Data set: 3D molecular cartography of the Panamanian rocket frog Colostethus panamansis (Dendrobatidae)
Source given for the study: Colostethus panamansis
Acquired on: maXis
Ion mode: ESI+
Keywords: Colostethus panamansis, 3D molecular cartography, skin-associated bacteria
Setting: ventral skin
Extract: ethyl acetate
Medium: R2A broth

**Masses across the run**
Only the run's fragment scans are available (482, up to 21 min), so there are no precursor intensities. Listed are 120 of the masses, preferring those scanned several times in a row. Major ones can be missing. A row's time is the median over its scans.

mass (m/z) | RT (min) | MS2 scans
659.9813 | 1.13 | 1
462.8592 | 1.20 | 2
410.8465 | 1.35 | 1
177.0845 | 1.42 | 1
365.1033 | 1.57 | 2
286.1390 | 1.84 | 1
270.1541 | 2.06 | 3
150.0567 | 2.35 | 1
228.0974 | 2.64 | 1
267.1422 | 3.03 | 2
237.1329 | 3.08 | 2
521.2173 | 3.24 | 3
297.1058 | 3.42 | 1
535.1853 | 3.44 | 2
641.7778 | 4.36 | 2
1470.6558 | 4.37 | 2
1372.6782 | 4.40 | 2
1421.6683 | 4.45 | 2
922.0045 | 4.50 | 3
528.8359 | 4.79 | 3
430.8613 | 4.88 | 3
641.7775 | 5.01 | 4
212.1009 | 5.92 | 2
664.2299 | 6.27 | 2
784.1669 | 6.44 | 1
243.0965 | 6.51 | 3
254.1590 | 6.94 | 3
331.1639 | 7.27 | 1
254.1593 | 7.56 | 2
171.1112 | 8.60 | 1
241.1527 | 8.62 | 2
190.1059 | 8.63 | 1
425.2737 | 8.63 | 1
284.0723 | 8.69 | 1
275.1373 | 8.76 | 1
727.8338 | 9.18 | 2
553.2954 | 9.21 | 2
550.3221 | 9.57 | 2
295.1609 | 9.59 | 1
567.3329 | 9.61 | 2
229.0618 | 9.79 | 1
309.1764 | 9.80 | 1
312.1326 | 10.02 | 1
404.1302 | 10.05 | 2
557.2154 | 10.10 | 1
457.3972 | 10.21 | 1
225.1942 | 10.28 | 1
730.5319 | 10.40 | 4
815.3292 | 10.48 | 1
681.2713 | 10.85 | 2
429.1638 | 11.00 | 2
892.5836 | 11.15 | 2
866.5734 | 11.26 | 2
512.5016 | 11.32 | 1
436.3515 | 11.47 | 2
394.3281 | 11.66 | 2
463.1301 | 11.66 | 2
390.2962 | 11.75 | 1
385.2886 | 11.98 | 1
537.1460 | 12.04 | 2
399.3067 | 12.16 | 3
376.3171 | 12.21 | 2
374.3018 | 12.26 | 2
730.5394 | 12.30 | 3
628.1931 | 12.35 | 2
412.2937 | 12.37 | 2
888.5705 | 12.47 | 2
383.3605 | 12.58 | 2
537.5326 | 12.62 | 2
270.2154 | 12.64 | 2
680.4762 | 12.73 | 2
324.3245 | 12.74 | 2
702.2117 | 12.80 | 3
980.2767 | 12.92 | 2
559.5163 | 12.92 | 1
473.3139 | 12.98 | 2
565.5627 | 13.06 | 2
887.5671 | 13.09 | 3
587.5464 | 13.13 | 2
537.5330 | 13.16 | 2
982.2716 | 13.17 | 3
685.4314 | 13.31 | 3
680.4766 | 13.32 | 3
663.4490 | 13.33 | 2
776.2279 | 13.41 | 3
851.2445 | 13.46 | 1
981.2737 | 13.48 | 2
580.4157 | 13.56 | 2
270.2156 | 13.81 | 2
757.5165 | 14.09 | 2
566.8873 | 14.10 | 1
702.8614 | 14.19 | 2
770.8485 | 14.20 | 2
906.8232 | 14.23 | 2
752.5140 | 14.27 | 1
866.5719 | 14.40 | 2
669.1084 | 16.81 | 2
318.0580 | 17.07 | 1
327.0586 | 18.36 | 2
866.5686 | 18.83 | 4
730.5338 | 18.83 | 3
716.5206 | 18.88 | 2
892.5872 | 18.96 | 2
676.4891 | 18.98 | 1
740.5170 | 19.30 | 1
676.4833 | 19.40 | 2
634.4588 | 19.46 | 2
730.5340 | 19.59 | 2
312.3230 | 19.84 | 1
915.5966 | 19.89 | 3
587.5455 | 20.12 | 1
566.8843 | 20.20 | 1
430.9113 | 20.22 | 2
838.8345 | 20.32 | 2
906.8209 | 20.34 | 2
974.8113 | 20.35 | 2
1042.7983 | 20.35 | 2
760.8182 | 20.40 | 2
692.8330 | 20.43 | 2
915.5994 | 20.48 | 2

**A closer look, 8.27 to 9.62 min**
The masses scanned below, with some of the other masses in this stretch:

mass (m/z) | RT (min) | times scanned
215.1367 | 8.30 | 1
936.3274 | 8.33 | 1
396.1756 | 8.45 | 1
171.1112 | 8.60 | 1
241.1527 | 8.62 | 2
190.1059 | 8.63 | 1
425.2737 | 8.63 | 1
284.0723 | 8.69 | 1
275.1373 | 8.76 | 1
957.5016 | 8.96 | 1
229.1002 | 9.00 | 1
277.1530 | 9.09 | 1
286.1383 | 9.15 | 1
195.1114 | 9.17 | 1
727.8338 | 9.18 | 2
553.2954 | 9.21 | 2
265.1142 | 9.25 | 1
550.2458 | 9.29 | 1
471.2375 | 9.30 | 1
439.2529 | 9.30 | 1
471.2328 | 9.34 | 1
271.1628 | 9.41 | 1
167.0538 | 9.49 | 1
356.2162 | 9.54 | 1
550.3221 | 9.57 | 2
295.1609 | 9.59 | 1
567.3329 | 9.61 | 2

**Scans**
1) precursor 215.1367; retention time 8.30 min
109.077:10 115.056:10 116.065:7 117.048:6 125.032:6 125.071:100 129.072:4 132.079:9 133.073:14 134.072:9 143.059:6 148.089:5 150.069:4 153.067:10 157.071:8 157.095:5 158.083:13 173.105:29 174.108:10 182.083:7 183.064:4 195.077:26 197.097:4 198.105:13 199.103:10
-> Formula candidates: C10H19N2O3+, score 0.09.

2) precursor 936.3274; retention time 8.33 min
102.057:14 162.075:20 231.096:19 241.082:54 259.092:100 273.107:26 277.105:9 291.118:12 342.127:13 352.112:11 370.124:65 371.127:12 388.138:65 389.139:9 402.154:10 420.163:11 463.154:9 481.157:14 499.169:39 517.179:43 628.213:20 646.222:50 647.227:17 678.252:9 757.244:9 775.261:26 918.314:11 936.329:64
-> Neutral losses: H2O to 918.314. Small ions: 102.057 C4H8NO2+.

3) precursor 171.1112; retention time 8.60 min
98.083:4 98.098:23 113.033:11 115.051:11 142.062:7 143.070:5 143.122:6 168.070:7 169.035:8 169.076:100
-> Best ion formula, uncertain: C8H15N2O2+. Some main peaks are unassigned, so the spectrum may be mixed.

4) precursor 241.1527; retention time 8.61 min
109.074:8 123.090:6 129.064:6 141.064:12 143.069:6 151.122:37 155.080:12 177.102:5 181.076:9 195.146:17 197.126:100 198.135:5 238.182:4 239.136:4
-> Best ion formula, uncertain: C12H21N2O3+. This scan alone may not settle the call. Some main peaks are unassigned, so the spectrum may be mixed.

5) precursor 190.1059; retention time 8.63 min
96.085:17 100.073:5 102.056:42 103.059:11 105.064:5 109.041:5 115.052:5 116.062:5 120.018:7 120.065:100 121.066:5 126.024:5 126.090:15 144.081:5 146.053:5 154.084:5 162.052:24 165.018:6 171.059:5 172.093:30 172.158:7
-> Best ion formula, uncertain: C8H16NO4+.
Peaks:
m/z 102.056 C4H8NO2+ (C4H8O2 lost)
m/z 120.065 C4H10NO3+ (C4H6O lost)
m/z 126.090 C7H12NO+ (CH2O2 + H2O lost)

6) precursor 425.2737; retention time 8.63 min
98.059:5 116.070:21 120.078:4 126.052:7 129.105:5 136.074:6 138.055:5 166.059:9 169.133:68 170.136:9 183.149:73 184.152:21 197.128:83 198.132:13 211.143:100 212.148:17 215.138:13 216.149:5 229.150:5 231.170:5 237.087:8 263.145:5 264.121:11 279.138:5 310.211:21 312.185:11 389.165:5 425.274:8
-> C21H37N4O5+; most likely C21H36N4O5 as [M+H]+. No structure assigned.
Structure candidates for C21H36N4O5 [M+H]+, most likely first:
CC(C)CC(N)C(=O)N1CCCC1C(=O)NC(C(=O)N1CCCC1C(=O)O)C(C)C (in silico) 14%
CCC(C)C(N)C(=O)N1CCCC1C(=O)NC(C(=O)N1CCCC1C(=O)O)C(C)C (in silico) 4%
none of these 82%
Peaks:
m/z 116.070 C5H10NO2+
m/z 120.078 C3H10N3O2+
m/z 138.055 C7H8NO2+
m/z 169.133 C9H17N2O+
m/z 183.149 C10H19N2O+
m/z 197.128 C10H17N2O2+
m/z 211.143 C11H19N2O2+
m/z 215.138 C10H19N2O3+
m/z 216.149 C13H18N3+
m/z 231.170 C11H23N2O3+
m/z 237.087 C11H13N2O4+
m/z 263.145 C19H19O+
m/z 264.121 C14H18NO4+
m/z 310.211 C16H28N3O3+
m/z 425.274 C21H37N4O5+ precursor

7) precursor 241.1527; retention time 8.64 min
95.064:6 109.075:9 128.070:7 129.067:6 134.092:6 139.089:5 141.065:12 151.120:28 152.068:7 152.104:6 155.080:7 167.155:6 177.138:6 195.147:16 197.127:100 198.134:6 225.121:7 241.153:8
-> The ion is C12H21N2O3+. Likely class: Carboxylic acids and derivatives.
Peaks:
m/z 109.075 C6H9N2+
m/z 128.070 C6H10NO2+
m/z 129.067 C5H9N2O2+
m/z 139.089 C7H11N2O+
m/z 141.065 C6H9N2O2+
m/z 155.080 C7H11N2O2+ (C5H10O lost)
m/z 167.155 C10H19N2+ (C2H2O3 lost)
m/z 177.138 C11H17N2+ (CH2O2 + H2O lost)
m/z 197.127 C10H17N2O2+ (C2H4O lost)
m/z 241.153 C12H21N2O3+ precursor

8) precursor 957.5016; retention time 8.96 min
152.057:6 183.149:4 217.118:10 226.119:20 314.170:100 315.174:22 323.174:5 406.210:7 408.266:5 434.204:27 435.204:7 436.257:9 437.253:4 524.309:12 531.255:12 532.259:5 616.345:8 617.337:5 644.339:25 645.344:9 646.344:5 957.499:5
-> C45H69N10O13+; most likely C45H68N10O13 as [M+H]+. No structure assigned.
Peaks:
m/z 183.149 C10H19N2O+
m/z 226.119 C10H16N3O3+
m/z 957.499 C45H69N10O13+ precursor

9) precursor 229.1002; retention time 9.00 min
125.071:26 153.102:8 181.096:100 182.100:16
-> Tentatively cyclo(methionylpropyl), CSCCC1NC(=O)C2CCCN2C1=O or a related isomer (C10H16N2O2S, [M+H]+).
Peaks:
m/z 125.071 C6H9N2O+
m/z 153.102 C8H13N2O+ (C2H4OS lost)
m/z 181.096 C9H13N2O2+ (CH4S lost)

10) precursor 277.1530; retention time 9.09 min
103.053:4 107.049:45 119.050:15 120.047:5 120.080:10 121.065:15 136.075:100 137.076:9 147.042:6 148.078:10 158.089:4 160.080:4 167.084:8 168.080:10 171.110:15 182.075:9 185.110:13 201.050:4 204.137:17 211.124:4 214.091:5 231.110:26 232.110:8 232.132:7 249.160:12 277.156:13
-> [M+H]+ of C15H20N2O3; probably Cyclo(Tyr-Leu), CC(C)CC1NC(=O)C(Cc2ccc(O)cc2)NC1=O or a near isomer. Likely class: Carboxylic acids and derivatives.
Structure candidates for C15H20N2O3 [M+H]+, most likely first:
Cyclo(Tyr-Leu), CC(C)CC1NC(=O)C(Cc2ccc(O)cc2)NC1=O 28%
CCC(C)C1NC(=O)C(Cc2ccc(O)cc2)NC1=O 16%
none of these 56%
Peaks:
m/z 103.053 C8H7+
m/z 107.049 C7H7O+
m/z 119.050 C8H7O+
m/z 120.080 C8H10N+
m/z 121.065 C8H9O+
m/z 136.075 C8H10NO+
m/z 167.084 C13H11+
m/z 168.080 C12H10N+
m/z 204.137 C13H18NO+ (C2H3NO2 lost)
m/z 211.124 C14H15N2+
m/z 232.132 C14H18NO2+ (CH3NO lost)
m/z 249.160 C14H21N2O2+ (CO lost)
m/z 277.156 C15H21N2O3+ precursor

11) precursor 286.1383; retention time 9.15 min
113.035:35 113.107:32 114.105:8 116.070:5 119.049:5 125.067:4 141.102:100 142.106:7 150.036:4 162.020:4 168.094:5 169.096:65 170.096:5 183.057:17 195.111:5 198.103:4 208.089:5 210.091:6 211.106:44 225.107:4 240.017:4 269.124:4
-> Neutral losses: C2H5NO2 to 211.106. Small ions: 113.107 C6H13N2+.

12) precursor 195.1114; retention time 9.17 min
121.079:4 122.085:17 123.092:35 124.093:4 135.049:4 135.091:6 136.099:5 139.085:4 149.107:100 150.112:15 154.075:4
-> C10H15N2O2+; most likely C10H14N2O2 as [M+H]+. No structure assigned. Likely class: Diazines.
Structure candidates for C10H14N2O2 [M+H]+, most likely first:
4-(5,6-dimethylpyrazin-2-yl)butanoic acid, Cc1ncc(CCCC(=O)O)nc1C 10%
Cc1cnc(C)c(CCCC(=O)O)n1 (in silico) 7%
Cc1cnc(CCCC(=O)O)c(C)n1 (in silico) 4%
none of these 79%
Peaks:
m/z 123.092 C7H11N2+ (C3H4O2 lost)
m/z 135.091 C8H11N2+ (C2H4O2 lost)
m/z 139.085 C7H11N2O+ (C3H4O lost)
m/z 149.107 C9H13N2+ (CH2O2 lost)

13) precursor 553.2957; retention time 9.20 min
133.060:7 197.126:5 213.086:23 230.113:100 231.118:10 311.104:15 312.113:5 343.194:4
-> C25H41N6O8+; most likely C25H40N6O8 as [M+H]+. No structure assigned.
Structure candidates for C25H40N6O8 [M+H]+, most likely first:
CCC(C)C(NC(=O)C1CCC(=O)N1)C(=O)NC(C(=O)N1CCCC1C(=O)NC(CC(N)=O)C(=O)O)C(C)C (in silico) 10%
none of these 90%
Peaks:
m/z 133.060 C4H9N2O3+
m/z 197.126 C5H17N4O4+
m/z 230.113 C9H16N3O4+
m/z 312.113 C8H18N5O8+

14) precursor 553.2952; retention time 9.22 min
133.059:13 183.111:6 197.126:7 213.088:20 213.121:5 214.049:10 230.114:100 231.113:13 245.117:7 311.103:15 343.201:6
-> C25H41N6O8+; most likely C25H40N6O8 as [M+H]+. No structure assigned. This scan alone may not settle the call.
Peaks:
m/z 183.111 C4H15N4O4+
m/z 197.126 C5H17N4O4+
m/z 214.049 C12H8NO3+
m/z 230.114 C9H16N3O4+
m/z 231.113 C13H15N2O2+

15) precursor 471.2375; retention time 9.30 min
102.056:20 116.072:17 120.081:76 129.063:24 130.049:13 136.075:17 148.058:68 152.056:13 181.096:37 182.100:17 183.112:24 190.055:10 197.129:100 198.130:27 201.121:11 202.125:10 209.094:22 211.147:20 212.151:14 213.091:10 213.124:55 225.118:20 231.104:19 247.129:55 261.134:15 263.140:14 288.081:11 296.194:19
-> Small ions: 116.072 C5H10NO2+, 102.056 C4H8NO2+.

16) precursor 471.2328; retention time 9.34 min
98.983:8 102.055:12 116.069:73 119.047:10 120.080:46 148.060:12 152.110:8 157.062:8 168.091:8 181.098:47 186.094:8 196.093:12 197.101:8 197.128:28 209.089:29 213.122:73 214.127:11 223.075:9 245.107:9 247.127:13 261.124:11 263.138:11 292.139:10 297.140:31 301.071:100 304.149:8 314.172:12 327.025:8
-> Small ions: 116.069 C5H10NO2+, 102.055 C4H8NO2+.

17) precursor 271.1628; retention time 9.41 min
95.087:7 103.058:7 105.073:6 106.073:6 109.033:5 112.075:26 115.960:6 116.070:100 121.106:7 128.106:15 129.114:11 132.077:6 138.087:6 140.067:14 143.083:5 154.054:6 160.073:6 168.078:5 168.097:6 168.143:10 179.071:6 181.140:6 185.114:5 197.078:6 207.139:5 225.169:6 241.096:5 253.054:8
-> Small ions: 116.070 C5H10NO2+.

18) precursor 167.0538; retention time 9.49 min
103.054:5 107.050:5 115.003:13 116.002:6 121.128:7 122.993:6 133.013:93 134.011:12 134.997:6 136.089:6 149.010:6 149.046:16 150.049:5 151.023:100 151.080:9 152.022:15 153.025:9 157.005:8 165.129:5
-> C5H11O6+; most likely C5H10O6 as [M+H]+. No structure assigned. This scan alone may not settle the call.
Peaks:
m/z 115.003 C4H3O4+
m/z 133.013 C4H5O5+
m/z 149.046 C5H9O5+ (H2O lost)
m/z 151.023 C4H7O6+ (CH4 lost)

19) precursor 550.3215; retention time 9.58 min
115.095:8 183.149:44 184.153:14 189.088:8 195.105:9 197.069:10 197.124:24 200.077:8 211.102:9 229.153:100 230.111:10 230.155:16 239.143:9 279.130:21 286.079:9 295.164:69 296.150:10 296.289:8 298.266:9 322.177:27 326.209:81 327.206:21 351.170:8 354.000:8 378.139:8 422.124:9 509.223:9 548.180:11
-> C27H44N5O7+; most likely C27H43N5O7 as [M+H]+. No structure assigned. This scan alone may not settle the call.
Peaks:
m/z 183.149 C10H19N2O+
m/z 189.088 C7H13N2O4+
m/z 197.124 C5H17N4O4+
m/z 211.102 C5H15N4O5+
m/z 229.153 C11H21N2O3+
m/z 239.143 C17H19O+
m/z 279.130 C9H19N4O6+
m/z 322.177 C16H24N3O4+
m/z 351.170 C16H23N4O5+
m/z 378.139 C16H20N5O6+

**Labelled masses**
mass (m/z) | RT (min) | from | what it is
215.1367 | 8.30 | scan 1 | unassigned
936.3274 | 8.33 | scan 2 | unassigned
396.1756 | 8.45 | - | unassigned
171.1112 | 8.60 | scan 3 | tentatively C8H15N2O2+ (the spectrum may be mixed)
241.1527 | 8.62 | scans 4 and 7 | tentatively C12H21N2O3+ (the spectrum may be mixed)
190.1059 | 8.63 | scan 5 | tentatively C8H16NO4+
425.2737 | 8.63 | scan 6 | probably C21H36N4O5 [M+H]+
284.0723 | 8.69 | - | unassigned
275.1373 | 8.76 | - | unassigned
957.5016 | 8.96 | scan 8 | probably C45H68N10O13 [M+H]+
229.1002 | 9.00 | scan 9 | tentatively cyclo(methionylpropyl) or an isomer, C10H16N2O2S [M+H]+
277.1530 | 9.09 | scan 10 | likely Cyclo(Tyr-Leu) or an isomer, C15H20N2O3 [M+H]+
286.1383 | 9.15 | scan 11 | unassigned
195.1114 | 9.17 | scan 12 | probably C10H14N2O2 [M+H]+
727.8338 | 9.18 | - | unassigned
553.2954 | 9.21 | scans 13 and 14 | probably C25H40N6O8 [M+H]+
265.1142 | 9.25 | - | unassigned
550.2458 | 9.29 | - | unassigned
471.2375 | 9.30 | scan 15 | unassigned
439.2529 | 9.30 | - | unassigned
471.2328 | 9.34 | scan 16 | unassigned
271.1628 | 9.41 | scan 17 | unassigned
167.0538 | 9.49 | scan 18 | probably C5H10O6 [M+H]+
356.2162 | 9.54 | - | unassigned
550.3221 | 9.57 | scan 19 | probably C27H43N5O7 [M+H]+
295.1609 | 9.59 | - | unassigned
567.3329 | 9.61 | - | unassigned